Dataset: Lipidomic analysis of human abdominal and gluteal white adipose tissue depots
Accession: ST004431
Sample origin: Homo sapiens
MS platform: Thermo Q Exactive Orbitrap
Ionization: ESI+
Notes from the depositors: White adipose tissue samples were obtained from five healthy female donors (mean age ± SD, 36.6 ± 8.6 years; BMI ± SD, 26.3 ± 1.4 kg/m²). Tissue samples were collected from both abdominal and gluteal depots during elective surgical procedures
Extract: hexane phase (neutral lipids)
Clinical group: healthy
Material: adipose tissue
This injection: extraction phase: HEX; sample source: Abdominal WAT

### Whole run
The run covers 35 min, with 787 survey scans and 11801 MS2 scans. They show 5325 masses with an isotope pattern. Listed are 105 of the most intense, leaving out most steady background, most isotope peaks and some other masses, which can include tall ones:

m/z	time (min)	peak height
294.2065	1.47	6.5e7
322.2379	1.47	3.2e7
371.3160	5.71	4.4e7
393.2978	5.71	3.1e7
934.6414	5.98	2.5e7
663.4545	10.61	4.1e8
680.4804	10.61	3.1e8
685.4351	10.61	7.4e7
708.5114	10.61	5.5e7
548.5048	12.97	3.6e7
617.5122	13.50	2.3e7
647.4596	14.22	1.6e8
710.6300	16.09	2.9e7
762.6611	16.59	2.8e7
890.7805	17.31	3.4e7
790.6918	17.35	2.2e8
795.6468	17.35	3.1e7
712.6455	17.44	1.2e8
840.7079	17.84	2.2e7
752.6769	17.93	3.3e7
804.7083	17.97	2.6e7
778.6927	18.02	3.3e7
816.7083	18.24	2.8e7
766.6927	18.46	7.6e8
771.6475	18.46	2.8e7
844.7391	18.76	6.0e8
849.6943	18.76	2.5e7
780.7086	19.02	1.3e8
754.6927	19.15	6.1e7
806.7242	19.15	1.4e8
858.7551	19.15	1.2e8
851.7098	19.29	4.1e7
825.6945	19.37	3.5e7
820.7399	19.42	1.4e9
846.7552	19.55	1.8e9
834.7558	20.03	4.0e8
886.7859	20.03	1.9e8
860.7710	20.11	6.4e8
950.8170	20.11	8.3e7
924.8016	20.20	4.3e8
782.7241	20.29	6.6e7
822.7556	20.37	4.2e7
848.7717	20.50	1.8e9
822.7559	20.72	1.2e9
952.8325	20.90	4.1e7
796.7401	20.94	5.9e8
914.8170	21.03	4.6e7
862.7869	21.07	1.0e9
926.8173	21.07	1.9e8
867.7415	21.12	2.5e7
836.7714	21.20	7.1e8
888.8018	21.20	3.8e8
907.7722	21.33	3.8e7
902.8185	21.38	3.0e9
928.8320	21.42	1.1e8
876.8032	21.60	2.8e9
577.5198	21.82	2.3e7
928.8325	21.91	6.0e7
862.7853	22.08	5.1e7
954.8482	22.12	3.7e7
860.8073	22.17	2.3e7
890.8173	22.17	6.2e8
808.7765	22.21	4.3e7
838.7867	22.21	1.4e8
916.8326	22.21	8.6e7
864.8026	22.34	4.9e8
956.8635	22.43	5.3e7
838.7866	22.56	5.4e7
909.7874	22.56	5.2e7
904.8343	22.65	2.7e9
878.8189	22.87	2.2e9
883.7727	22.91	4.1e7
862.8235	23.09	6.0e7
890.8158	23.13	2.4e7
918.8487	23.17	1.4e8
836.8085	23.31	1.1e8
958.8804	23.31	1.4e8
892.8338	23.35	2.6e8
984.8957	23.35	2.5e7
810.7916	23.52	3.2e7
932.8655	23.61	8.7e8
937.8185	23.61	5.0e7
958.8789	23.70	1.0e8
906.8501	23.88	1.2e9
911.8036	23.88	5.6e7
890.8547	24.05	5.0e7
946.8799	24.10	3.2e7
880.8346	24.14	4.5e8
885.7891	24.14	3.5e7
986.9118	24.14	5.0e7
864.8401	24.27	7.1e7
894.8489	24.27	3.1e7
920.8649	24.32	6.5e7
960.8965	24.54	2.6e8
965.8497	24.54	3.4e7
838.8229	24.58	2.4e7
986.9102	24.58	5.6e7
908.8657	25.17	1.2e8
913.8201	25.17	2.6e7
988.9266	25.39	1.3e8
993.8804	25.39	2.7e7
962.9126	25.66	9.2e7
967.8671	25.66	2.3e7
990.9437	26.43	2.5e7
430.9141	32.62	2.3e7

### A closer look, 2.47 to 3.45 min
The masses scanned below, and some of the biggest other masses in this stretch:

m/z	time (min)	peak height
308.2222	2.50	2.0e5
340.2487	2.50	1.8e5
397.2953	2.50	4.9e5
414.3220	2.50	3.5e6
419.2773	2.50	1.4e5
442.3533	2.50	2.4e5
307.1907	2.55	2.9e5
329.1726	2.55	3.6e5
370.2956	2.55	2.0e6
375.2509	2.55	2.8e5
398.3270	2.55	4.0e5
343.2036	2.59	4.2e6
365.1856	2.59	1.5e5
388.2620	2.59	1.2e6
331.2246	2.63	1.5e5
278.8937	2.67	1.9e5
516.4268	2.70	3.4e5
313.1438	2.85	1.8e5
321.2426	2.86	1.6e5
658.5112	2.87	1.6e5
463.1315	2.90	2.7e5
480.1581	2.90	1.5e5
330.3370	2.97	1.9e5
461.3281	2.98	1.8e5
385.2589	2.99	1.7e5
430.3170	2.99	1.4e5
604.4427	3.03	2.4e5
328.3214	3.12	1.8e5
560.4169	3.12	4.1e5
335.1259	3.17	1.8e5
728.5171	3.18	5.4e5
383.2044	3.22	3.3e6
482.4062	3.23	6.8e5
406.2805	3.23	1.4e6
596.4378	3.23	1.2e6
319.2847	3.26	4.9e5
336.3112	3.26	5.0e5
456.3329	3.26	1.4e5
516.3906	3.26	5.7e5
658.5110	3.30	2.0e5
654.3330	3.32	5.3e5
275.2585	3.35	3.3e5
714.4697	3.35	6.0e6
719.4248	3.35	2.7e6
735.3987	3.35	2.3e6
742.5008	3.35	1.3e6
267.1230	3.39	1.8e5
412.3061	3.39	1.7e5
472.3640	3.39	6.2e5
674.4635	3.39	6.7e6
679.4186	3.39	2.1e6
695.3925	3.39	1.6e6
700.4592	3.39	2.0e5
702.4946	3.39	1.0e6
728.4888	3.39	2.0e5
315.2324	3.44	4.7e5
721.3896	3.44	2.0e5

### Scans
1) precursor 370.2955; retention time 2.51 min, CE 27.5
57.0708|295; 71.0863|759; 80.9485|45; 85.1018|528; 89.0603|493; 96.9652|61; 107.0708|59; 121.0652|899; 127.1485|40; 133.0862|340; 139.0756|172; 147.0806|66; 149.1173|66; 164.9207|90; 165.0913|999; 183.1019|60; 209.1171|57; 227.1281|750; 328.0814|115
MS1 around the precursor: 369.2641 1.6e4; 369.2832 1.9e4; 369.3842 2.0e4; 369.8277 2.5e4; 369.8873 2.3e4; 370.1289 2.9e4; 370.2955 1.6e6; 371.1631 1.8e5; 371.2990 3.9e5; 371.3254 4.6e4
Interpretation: Ion C21H40NO4+, likely [M+NH4]+ of C21H36O4; structure open.
Peak assignments:
57.0708: C4H9+
71.0863: C5H11+
85.1018: C6H13+
107.0708: C4H11O3+
121.0652: C8H9O+
127.1485: C9H19+
139.0756: C8H11O2+
147.0806: C10H11O+
149.1173: C7H17O3+
165.0913: C10H13O2+
183.1019: C10H15O3+
227.1281: C12H19O4+

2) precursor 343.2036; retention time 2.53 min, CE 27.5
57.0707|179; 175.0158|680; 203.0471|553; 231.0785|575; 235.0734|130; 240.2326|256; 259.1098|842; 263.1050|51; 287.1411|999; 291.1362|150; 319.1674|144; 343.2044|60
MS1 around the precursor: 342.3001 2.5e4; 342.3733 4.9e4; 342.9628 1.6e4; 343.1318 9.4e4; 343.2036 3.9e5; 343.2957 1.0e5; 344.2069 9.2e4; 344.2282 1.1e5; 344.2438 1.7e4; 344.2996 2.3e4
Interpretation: Ion C18H32O4P+, likely [M+H]+ of C18H31O4P; structure open.
Candidates for C18H31O4P [M+H]+, with the chance of each:
(2,4-ditert-butylphenyl) diethyl phosphate, CCOP(=O)(OCC)Oc1ccc(C(C)(C)C)cc1C(C)(C)C 0.33
2,6-ditert-butyl-4-diethoxyphosphorylphenol, CCOP(=O)(OCC)c1cc(C(C)(C)C)c(O)c(C(C)(C)C)c1 0.13
not listed 0.54
Peak assignments:
57.0707: C4H9+
175.0158: C6H8O4P+
203.0471: C8H12O4P+
231.0785: C10H16O4P+
259.1098: C12H20O4P+ loss of C6H12
287.1411: C14H24O4P+ loss of C4H8
343.2044: precursor

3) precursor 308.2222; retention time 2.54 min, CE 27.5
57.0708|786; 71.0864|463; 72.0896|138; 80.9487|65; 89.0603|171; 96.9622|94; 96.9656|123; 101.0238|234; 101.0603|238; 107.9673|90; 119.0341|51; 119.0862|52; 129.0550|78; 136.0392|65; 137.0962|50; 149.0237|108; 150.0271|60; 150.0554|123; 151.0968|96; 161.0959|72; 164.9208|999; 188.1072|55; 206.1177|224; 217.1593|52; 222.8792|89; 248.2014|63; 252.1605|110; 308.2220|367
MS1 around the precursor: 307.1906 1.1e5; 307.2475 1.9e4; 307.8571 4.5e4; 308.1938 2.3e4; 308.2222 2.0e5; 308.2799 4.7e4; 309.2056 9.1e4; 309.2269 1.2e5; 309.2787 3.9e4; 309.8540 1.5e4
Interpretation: Losses from the precursor: C4H8 to 252.1605. Small ions: 129.0550 C6H9O3+, 119.0862 C9H11+, 101.0603 C5H9O2+, 101.0238 C4H5O3+, 89.0603 C4H9O2+, 71.0864 C5H11+. Often a marker: 89.0603 (polyethylene glycol unit); isomers are possible.

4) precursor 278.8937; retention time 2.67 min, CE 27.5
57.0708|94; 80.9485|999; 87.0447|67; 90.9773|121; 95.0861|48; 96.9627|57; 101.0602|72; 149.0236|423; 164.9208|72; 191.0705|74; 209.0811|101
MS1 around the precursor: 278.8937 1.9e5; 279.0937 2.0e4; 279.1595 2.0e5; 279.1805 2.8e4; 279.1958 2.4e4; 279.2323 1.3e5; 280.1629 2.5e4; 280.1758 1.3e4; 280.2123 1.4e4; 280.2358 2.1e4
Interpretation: Unknown. The spectrum may be mixed.

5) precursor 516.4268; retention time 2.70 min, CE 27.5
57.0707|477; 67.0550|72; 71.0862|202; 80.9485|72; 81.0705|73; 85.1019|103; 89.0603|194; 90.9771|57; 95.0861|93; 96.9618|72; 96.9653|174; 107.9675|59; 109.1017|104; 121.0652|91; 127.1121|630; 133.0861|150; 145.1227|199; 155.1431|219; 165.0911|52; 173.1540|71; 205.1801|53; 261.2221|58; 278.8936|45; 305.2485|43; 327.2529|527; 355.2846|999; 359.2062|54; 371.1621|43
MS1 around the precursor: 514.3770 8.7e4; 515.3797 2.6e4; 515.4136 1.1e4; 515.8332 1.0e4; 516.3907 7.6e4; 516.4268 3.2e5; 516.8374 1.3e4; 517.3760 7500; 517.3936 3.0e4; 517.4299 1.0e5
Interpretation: Composition C29H58NO6+; not identified further. Class: Glycerolipids.
Peak assignments:
57.0707: C4H9+
67.0550: C5H7+
71.0862: C5H11+
81.0705: C6H9+
85.1019: C6H13+
95.0861: C7H11+
109.1017: C8H13+
121.0652: C8H9O+
127.1121: C8H15O+
145.1227: C8H17O2+
155.1431: C10H19O+
165.0911: C10H13O2+
173.1540: C10H21O2+
205.1801: C11H25O3+
261.2221: C18H29O+

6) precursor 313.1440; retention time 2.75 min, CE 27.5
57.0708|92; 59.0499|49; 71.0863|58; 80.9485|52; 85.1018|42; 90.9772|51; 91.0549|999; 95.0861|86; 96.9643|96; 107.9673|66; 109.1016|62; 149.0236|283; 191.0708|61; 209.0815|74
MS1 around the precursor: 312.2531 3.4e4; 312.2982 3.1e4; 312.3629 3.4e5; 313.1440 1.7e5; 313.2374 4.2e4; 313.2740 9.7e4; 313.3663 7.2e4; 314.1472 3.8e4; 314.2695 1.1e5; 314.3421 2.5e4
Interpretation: [M+H]+ of C19H20O4; probably Benzyl butyl phthalate, CCCCOC(=O)c1ccccc1C(=O)OCc1ccccc1 or a near isomer. Class: Benzene and substituted derivatives. The spectrum may be mixed.
Peak assignments:
57.0708: C4H9+
59.0499: C3H7O+
71.0863: C5H11+
85.1018: C6H13+
91.0549: C7H7+
95.0861: C7H11+
109.1016: C8H13+
149.0236: C8H5O3+
191.0708: C11H11O3+
209.0815: C11H13O4+

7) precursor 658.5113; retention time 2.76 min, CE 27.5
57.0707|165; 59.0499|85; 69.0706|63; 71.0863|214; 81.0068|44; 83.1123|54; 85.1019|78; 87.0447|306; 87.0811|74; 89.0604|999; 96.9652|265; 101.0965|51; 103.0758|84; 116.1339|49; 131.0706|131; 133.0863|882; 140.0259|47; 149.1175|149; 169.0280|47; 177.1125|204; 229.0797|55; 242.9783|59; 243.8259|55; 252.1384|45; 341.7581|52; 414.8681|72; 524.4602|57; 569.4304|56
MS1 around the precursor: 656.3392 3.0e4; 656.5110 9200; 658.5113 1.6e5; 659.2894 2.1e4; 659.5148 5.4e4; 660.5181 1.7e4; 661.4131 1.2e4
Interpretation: Tentatively CCCCCCCCCCCCOCCOCCCOCCOCCOCCOCCOCCOCCOCCOCCO or a related isomer (C33H68O11, [M+NH4]+). Class: Organooxygen compounds.
Peak assignments:
57.0707: C4H9+
59.0499: C3H7O+
69.0706: C5H9+
71.0863: C5H11+
85.1019: C6H13+
87.0447: C4H7O2+
87.0811: C5H11O+
89.0604: C4H9O2+
101.0965: C6H13O+
103.0758: C5H11O2+
131.0706: C6H11O3+
133.0863: C6H13O3+
149.1175: C7H17O3+
177.1125: C8H17O4+
569.4304: C29H61O10+ loss of C4H11NO

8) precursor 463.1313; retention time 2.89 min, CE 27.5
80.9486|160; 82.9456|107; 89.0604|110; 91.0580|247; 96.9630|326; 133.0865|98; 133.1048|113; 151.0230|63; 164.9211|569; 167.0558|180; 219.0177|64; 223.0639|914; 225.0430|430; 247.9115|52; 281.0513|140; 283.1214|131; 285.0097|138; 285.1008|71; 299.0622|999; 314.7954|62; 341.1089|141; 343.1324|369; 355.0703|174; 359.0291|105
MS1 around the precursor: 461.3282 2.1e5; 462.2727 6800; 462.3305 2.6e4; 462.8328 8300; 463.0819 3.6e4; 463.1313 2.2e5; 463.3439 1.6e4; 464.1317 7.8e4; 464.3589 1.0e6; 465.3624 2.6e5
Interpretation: Small ions: 133.0865 C6H13O3+, 89.0604 C4H9O2+.

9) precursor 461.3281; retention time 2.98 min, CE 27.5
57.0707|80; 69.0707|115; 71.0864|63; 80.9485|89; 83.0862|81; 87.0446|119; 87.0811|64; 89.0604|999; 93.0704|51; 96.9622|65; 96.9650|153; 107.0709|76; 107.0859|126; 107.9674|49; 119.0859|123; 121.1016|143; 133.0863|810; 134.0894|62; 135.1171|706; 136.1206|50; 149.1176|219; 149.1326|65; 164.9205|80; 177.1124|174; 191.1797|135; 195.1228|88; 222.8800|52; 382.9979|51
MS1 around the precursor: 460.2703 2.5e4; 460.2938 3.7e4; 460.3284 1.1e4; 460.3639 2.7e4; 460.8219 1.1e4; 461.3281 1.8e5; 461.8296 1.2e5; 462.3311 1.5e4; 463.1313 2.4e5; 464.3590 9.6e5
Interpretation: Small ions: 149.1326 C11H17+, 149.1176 C7H17O3+, 133.0863 C6H13O3+, 119.0859 C9H11+, 107.0859 C8H11+, 107.0709 C4H11O3+, 93.0704 C7H9+, 89.0604 C4H9O2+, 87.0811 C5H11O+, 87.0446 C4H7O2+, 83.0862 C6H11+, 71.0864 C5H11+, 69.0707 C5H9+, 57.0707 C4H9+. Often a marker: 133.0863 (polyethylene glycol unit), 89.0604 (polyethylene glycol unit); isomers are possible.

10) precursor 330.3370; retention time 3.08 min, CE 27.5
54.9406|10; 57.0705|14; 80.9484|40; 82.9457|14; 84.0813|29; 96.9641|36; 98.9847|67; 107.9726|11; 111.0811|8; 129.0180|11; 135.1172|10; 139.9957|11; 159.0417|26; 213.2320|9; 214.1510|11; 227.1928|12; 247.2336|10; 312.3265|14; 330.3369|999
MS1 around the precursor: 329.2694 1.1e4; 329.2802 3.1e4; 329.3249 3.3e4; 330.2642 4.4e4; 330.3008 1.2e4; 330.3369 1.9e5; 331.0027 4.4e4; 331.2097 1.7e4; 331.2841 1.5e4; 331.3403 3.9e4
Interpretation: Composition C20H44NO2+; not identified further. A better scan would help confirm this.

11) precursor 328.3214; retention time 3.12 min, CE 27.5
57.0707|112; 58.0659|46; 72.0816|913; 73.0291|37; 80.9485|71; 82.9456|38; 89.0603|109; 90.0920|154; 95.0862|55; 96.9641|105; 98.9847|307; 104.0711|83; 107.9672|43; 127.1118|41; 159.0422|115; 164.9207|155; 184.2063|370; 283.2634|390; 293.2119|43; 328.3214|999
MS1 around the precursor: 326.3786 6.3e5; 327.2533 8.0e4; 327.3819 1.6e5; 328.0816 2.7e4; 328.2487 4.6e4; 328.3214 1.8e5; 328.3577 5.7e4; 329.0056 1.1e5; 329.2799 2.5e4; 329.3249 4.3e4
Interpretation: Ion C20H42NO2+, likely [M+H]+ of C20H41NO2; structure open. Class: Fatty Acyls.
Candidates for C20H41NO2 [M+H]+, with the chance of each:
1-(dimethylamino)ethyl hexadecanoate, CCCCCCCCCCCCCCCC(=O)OC(C)N(C)C 0.08
(2-amino-2-methylpropyl) hexadecanoate, CCCCCCCCCCCCCCCC(=O)OCC(C)(C)N 0.05
not listed 0.87
Peak assignments:
57.0707: C4H9+
58.0659: C3H8N+
72.0816: C4H10N+
73.0291: C3H5O2+
90.0920: C4H12NO+
95.0862: C7H11+
104.0711: C4H10NO2+
127.1118: C8H15O+
184.2063: C12H26N+
328.3214: precursor

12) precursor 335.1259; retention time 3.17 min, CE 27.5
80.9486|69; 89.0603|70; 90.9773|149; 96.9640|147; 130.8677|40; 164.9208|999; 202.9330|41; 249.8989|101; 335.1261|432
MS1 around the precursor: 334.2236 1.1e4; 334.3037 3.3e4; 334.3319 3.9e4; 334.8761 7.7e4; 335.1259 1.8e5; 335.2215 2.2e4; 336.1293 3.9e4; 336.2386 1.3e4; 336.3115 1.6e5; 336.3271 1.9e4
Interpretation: Composition C19H20NaO4+; not identified further. This ion alone may not settle the call. Some main peaks are unassigned, so the spectrum may be mixed.

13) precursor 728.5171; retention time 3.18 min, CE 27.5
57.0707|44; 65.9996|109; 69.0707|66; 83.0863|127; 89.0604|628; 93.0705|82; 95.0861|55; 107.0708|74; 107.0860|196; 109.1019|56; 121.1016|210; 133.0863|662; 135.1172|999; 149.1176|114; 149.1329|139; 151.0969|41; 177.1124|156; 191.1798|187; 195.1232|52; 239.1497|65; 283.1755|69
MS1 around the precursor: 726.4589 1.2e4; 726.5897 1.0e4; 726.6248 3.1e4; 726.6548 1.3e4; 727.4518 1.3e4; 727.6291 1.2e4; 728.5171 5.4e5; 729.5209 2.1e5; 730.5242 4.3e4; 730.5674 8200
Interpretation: Best ion formula, uncertain: C36H74NO13+. This spectrum alone may not be enough to confirm it.
Candidates for C36H70O13 [M+NH4]+, with the chance of each:
CCCCCCCCCC(=O)OCCOCCOCCOCCOCCOCCOCCOCCOCCOCCOC(=O)CCCCC 0.12
CCCCC(CC)C(=O)OCCOCCOCCOCCOCCOCCOCCOCCOCCOCCOC(=O)C(CC)CCCC 0.08
CCCCCCCC(=O)OCCOCCOCCOCCOCCOCCOCCOCCOCCOCCOC(=O)C(CC)CCCC 0.04
not listed 0.76
Peak assignments:
57.0707: C4H9+
69.0707: C5H9+
83.0863: C6H11+
89.0604: C4H9O2+
93.0705: C7H9+
95.0861: C7H11+
107.0708: C4H11O3+
107.0860: C8H11+
109.1019: C8H13+
133.0863: C6H13O3+
149.1176: C7H17O3+
149.1329: C11H17+
151.0969: C6H15O4+
177.1124: C8H17O4+
191.1798: C14H23+
195.1232: C8H19O5+
239.1497: C10H23O6+
283.1755: C12H27O7+

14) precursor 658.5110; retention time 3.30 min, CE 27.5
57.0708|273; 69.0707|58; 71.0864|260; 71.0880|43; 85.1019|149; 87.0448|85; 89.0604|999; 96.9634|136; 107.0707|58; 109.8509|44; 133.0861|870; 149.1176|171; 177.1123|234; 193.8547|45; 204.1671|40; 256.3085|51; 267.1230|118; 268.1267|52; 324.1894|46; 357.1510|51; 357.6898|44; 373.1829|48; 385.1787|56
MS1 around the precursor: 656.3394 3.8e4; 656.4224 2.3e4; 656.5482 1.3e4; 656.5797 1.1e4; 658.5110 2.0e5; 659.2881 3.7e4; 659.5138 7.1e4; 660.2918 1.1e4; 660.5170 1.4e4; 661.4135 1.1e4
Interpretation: Tentatively C13-Alcohol-10-ethoxylate, CCCCCCCCCCCCCOCCOCCOCCOCCOCCOCCOCCOCCOCCOCCO or a related isomer (C33H68O11, [M+NH4]+). Class: Organooxygen compounds.
Candidates for C33H68O11 [M+NH4]+, with the chance of each:
C13-Alcohol-10-ethoxylate, CCCCCCCCCCCCCOCCOCCOCCOCCOCCOCCOCCOCCOCCOCCO 0.38
CC(C)CCCCCCCCCCOCCOCCOCCOCCOCCOCCOCCOCCOCCOCCO 0.04
not listed 0.58
Peak assignments:
57.0708: C4H9+
69.0707: C5H9+
71.0864: C5H11+
85.1019: C6H13+
87.0448: C4H7O2+
89.0604: C4H9O2+
107.0707: C4H11O3+
133.0861: C6H13O3+
149.1176: C7H17O3+
177.1123: C8H17O4+
267.1230: C14H19O5+

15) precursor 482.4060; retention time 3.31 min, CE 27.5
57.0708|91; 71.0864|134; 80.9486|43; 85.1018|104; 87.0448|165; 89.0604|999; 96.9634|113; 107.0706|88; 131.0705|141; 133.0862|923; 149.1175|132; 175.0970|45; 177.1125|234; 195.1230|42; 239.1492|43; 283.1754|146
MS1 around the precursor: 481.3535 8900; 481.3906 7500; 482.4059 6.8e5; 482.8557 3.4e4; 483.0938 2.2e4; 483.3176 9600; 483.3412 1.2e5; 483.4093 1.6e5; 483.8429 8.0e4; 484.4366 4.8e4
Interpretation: Ion C25H56NO7+, likely [M+NH4]+ of C25H52O7; structure open.
Candidates for C25H52O7 [M+NH4]+, with the chance of each:
CCCCCCCCCCCCCOCCOCCOCCOCCOCCOCCO 0.23
CCCCCCCCCCCC(C)OCCOCCOCCOCCOCCOCCO (in silico) 0.06
not listed 0.71
Peak assignments:
57.0708: C4H9+
71.0864: C5H11+
85.1018: C6H13+
87.0448: C4H7O2+
107.0706: C4H11O3+
131.0705: C6H11O3+
149.1175: C7H17O3+
175.0970: C8H15O4+
195.1230: C8H19O5+
239.1492: C10H23O6+
283.1754: C12H27O7+

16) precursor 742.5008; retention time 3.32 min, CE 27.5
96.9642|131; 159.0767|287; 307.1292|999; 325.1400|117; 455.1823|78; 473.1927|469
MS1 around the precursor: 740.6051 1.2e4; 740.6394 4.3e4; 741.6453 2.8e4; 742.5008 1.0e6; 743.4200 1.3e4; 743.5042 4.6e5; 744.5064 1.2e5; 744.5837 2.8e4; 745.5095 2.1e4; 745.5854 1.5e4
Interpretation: Formula candidates: C42H68N3O8+, score 0.20. Small ions: 159.0767 C6H11N2O3+.

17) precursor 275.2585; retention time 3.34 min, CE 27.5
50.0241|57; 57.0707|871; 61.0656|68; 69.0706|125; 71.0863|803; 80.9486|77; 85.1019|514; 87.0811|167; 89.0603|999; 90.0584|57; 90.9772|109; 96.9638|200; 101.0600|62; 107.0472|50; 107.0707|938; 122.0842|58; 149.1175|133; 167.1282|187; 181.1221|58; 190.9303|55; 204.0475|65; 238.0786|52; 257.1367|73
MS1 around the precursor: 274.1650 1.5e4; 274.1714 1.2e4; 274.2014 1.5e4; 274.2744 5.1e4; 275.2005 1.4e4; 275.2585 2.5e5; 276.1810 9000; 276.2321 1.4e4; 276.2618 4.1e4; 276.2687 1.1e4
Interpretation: Tentatively 2-(2-dodecoxyethoxy)ethanol, CCCCCCCCCCCCOCCOCCO or a related isomer (C16H34O3, [M+H]+). Class: Organooxygen compounds.
Peak assignments:
57.0707: C4H9+
61.0656: C3H9O+
69.0706: C5H9+
71.0863: C5H11+
85.1019: C6H13+
87.0811: C5H11O+
101.0600: C5H9O2+
107.0707: C4H11O3+
149.1175: C7H17O3+

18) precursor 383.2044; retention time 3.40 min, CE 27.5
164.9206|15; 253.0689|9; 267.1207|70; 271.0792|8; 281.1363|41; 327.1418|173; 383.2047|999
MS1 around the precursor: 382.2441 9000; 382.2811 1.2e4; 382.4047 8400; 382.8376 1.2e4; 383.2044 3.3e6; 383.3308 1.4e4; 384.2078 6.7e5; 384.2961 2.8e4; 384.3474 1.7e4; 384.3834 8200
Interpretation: [M+Na]+ of C18H32O7, probably Tributyl citrate, CCCCOC(=O)CC(O)(CC(=O)OCCCC)C(=O)OCCCC. Class: Carboxylic acids and derivatives.
Candidates for C18H32O7 [M+Na]+, with the chance of each:
Tributyl citrate, CCCCOC(=O)CC(O)(CC(=O)OCCCC)C(=O)OCCCC 0.89
tris(2-methylpropyl) 2-hydroxypropane-1,2,3-tricarboxylate, CC(C)COC(=O)CC(O)(CC(=O)OCC(C)C)C(=O)OCC(C)C 0.06
not listed 0.05
Peak assignments:
253.0689: C10H14NaO6+
267.1207: C12H20NaO5+
271.0792: C10H16NaO7+
281.1363: C13H22NaO5+
327.1418: C14H24NaO7+ loss of C4H8
383.2047: precursor

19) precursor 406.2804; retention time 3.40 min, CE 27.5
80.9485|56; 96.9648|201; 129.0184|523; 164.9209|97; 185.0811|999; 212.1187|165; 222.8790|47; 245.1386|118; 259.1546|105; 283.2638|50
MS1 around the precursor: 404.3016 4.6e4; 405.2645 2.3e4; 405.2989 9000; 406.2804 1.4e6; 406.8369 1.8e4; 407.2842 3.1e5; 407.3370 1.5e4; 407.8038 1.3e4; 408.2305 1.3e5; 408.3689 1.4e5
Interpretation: Tentatively CCCCCCOC(=O)C(O)(CC(=O)OCCCC)CC(=O)OCCCC or a related isomer (C20H36O7, [M+NH4]+). Class: Carboxylic acids and derivatives.
Candidates for C20H36O7 [M+NH4]+, with the chance of each:
CCCCCCOC(=O)C(O)(CC(=O)OCCCC)CC(=O)OCCCC 0.41
CCCCCCOC(=O)CC(O)(CC(=O)OCCCC)C(=O)OCCCC (in silico) 0.07
not listed 0.52
Peak assignments:
129.0184: C5H5O4+
185.0811: C9H13O4+
245.1386: C12H21O5+
259.1546: C13H23O5+
283.2638: C18H35O2+

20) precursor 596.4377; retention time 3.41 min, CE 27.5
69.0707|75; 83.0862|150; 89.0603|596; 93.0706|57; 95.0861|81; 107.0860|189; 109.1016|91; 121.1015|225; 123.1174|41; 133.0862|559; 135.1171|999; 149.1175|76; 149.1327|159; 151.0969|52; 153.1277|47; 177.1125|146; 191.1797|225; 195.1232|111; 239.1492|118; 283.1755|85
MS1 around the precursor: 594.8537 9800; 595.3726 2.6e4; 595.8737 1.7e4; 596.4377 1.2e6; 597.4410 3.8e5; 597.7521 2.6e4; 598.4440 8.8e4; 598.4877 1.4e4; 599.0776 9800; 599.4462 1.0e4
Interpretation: Best ion formula, uncertain: C30H62NO10+.
Peak assignments:
69.0707: C5H9+
83.0862: C6H11+
89.0603: C4H9O2+
93.0706: C7H9+
95.0861: C7H11+
107.0860: C8H11+
109.1016: C8H13+
133.0862: C6H13O3+
149.1175: C7H17O3+
149.1327: C11H17+
151.0969: C6H15O4+
153.1277: C10H17O+
177.1125: C8H17O4+
191.1797: C14H23+
195.1232: C8H19O5+
239.1492: C10H23O6+
283.1755: C12H27O7+

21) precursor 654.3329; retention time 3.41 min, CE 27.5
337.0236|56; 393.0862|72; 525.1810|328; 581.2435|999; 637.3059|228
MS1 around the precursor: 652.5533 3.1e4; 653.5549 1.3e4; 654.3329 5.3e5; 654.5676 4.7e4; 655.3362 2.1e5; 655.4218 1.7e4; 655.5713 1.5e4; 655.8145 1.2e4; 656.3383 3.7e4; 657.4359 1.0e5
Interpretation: Best ion formula, uncertain: C33H54NO8P2+.
Candidates for C33H50O8P2 [M+NH4]+, with the chance of each:
CC(C)(C)c1ccc(OP2(=O)OCC3(CO2)COP(=O)(Oc2ccc(C(C)(C)C)cc2C(C)(C)C)OC3)c(C(C)(C)C)c1 0.29
not listed 0.71
Peak assignments:
525.1810: C25H35O8P2+
581.2435: C29H43O8P2+ loss of C4H11N

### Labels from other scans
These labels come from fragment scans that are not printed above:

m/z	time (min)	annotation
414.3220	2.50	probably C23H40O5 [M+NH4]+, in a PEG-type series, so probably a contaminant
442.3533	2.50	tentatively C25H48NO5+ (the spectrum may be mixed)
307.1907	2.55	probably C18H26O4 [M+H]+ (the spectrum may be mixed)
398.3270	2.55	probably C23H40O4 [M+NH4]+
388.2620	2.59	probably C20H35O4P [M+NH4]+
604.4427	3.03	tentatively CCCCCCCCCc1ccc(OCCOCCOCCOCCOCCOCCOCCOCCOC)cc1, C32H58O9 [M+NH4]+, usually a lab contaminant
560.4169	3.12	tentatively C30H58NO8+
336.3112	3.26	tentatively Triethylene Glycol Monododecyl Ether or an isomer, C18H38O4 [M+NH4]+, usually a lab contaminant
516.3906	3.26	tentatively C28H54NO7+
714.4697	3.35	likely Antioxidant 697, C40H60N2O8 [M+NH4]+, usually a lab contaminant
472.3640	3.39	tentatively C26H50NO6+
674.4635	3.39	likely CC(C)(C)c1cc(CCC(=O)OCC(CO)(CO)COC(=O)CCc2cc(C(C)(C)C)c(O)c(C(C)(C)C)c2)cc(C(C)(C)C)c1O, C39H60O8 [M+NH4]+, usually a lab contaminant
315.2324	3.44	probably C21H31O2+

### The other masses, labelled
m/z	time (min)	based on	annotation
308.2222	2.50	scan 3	no label
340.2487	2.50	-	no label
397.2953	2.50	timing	probably [M+H]+ of the molecule that gives 414.3220 (C23H40O5), in a PEG-type series, so probably a contaminant
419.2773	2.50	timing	probably [M+Na]+ of the molecule that gives 414.3220 (C23H40O5), in a PEG-type series, so probably a contaminant
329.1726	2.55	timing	probably [M+Na]+ of the molecule that gives 307.1907 (C18H26O4)
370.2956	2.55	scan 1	probably C21H36O4 [M+NH4]+, in a PEG-type series, so probably a contaminant
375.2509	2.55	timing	probably [M+Na]+ of the molecule that gives 370.2956 (C21H36O4), in a PEG-type series, so probably a contaminant
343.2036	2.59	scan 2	probably C18H31O4P [M+H]+
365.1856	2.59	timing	probably [M+Na]+ of the molecule that gives 343.2036 (C18H31O4P)
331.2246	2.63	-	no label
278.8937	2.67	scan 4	no label
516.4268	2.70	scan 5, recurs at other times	C29H58NO6+ (perhaps background, or a peak's tail)
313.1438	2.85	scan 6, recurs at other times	likely Benzyl butyl phthalate or an isomer, C19H20O4 [M+H]+ (the spectrum may be mixed), usually a lab contaminant (perhaps background, or a peak's tail)
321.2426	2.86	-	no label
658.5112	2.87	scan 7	tentatively CCCCCCCCCCCCOCCOCCCOCCOCCOCCOCCOCCOCCOCCOCCO or an isomer, C33H68O11 [M+NH4]+, usually a lab contaminant
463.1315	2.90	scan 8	no label
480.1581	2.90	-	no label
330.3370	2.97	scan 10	probably C20H44NO2+
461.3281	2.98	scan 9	no label
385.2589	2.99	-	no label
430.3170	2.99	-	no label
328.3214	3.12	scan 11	probably C20H41NO2 [M+H]+
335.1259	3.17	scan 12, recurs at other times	probably C19H20NaO4+ (the spectrum may be mixed) (perhaps background, or a peak's tail)
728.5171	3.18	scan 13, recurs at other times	tentatively C36H74NO13+ (perhaps background, or a peak's tail)
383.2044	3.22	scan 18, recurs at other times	likely Tributyl citrate, C18H32O7 [M+Na]+, usually a lab contaminant (perhaps background, or a peak's tail)
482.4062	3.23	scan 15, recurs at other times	probably C25H52O7 [M+NH4]+ (perhaps background, or a peak's tail)
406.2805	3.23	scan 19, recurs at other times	tentatively CCCCCCOC(=O)C(O)(CC(=O)OCCCC)CC(=O)OCCCC or an isomer, C20H36O7 [M+NH4]+, usually a lab contaminant (perhaps background, or a peak's tail)
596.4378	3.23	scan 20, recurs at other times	tentatively C30H62NO10+ (perhaps background, or a peak's tail)
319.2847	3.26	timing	probably [M+H]+ of the molecule that gives 336.3112 (tentatively Triethylene Glycol Monododecyl Ether or an isomer), usually a lab contaminant
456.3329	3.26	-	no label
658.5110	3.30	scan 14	tentatively C13-Alcohol-10-ethoxylate or an isomer, C33H68O11 [M+NH4]+, usually a lab contaminant
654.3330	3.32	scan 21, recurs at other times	tentatively C33H54NO8P2+ (perhaps background, or a peak's tail)
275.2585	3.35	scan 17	tentatively 2-(2-dodecoxyethoxy)ethanol or an isomer, C16H34O3 [M+H]+, usually a lab contaminant
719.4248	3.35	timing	probably [M+Na]+ of the molecule that gives 714.4697 (likely Antioxidant 697), usually a lab contaminant
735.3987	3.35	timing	probably [M+K]+ of the molecule that gives 714.4697 (likely Antioxidant 697), usually a lab contaminant
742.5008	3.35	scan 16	no label
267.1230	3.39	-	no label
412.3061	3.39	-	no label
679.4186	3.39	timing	probably [M+Na]+ of the molecule that gives 674.4635 (C39H60O8), usually a lab contaminant
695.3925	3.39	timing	probably [M+K]+ of the molecule that gives 674.4635 (C39H60O8), usually a lab contaminant
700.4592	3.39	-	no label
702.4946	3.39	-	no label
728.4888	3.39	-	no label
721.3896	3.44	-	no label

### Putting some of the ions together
- At 2.50 min, 3 masses probably come from one molecule, C23H40O5, in a PEG-type series, so probably a contaminant: 414.3220 [M+NH4]+, 397.2953 [M+H]+ and 419.2773 [M+Na]+.
- At 2.55 min, 2 masses probably come from one molecule, C21H36O4, in a PEG-type series, so probably a contaminant: 370.2956 [M+NH4]+ and 375.2509 [M+Na]+.
- At 2.55 min, 2 masses probably come from one molecule, C18H26O4: 307.1907 [M+H]+ and 329.1726 [M+Na]+.
- At 2.59 min, 2 masses probably come from one molecule, C18H31O4P: 343.2036 [M+H]+ and 365.1856 [M+Na]+.
- At 3.26 min, 2 masses probably come from one molecule, tentatively Triethylene Glycol Monododecyl Ether or an isomer (C18H38O4), usually a lab contaminant: 336.3112 [M+NH4]+ and 319.2847 [M+H]+.
- At 3.35 min, 3 masses probably come from one molecule, likely Antioxidant 697 (C40H60N2O8), usually a lab contaminant: 714.4697 [M+NH4]+, 719.4248 [M+Na]+ and 735.3987 [M+K]+.
- At 3.39 min, 3 masses probably come from one molecule, likely CC(C)(C)c1cc(CCC(=O)OCC(CO)(CO)COC(=O)CCc2cc(C(C)(C)C)c(O)c(C(C)(C)C)c2)cc(C(C)(C)C)c1O (C39H60O8), usually a lab contaminant: 674.4635 [M+NH4]+, 679.4186 [M+Na]+ and 695.3925 [M+K]+.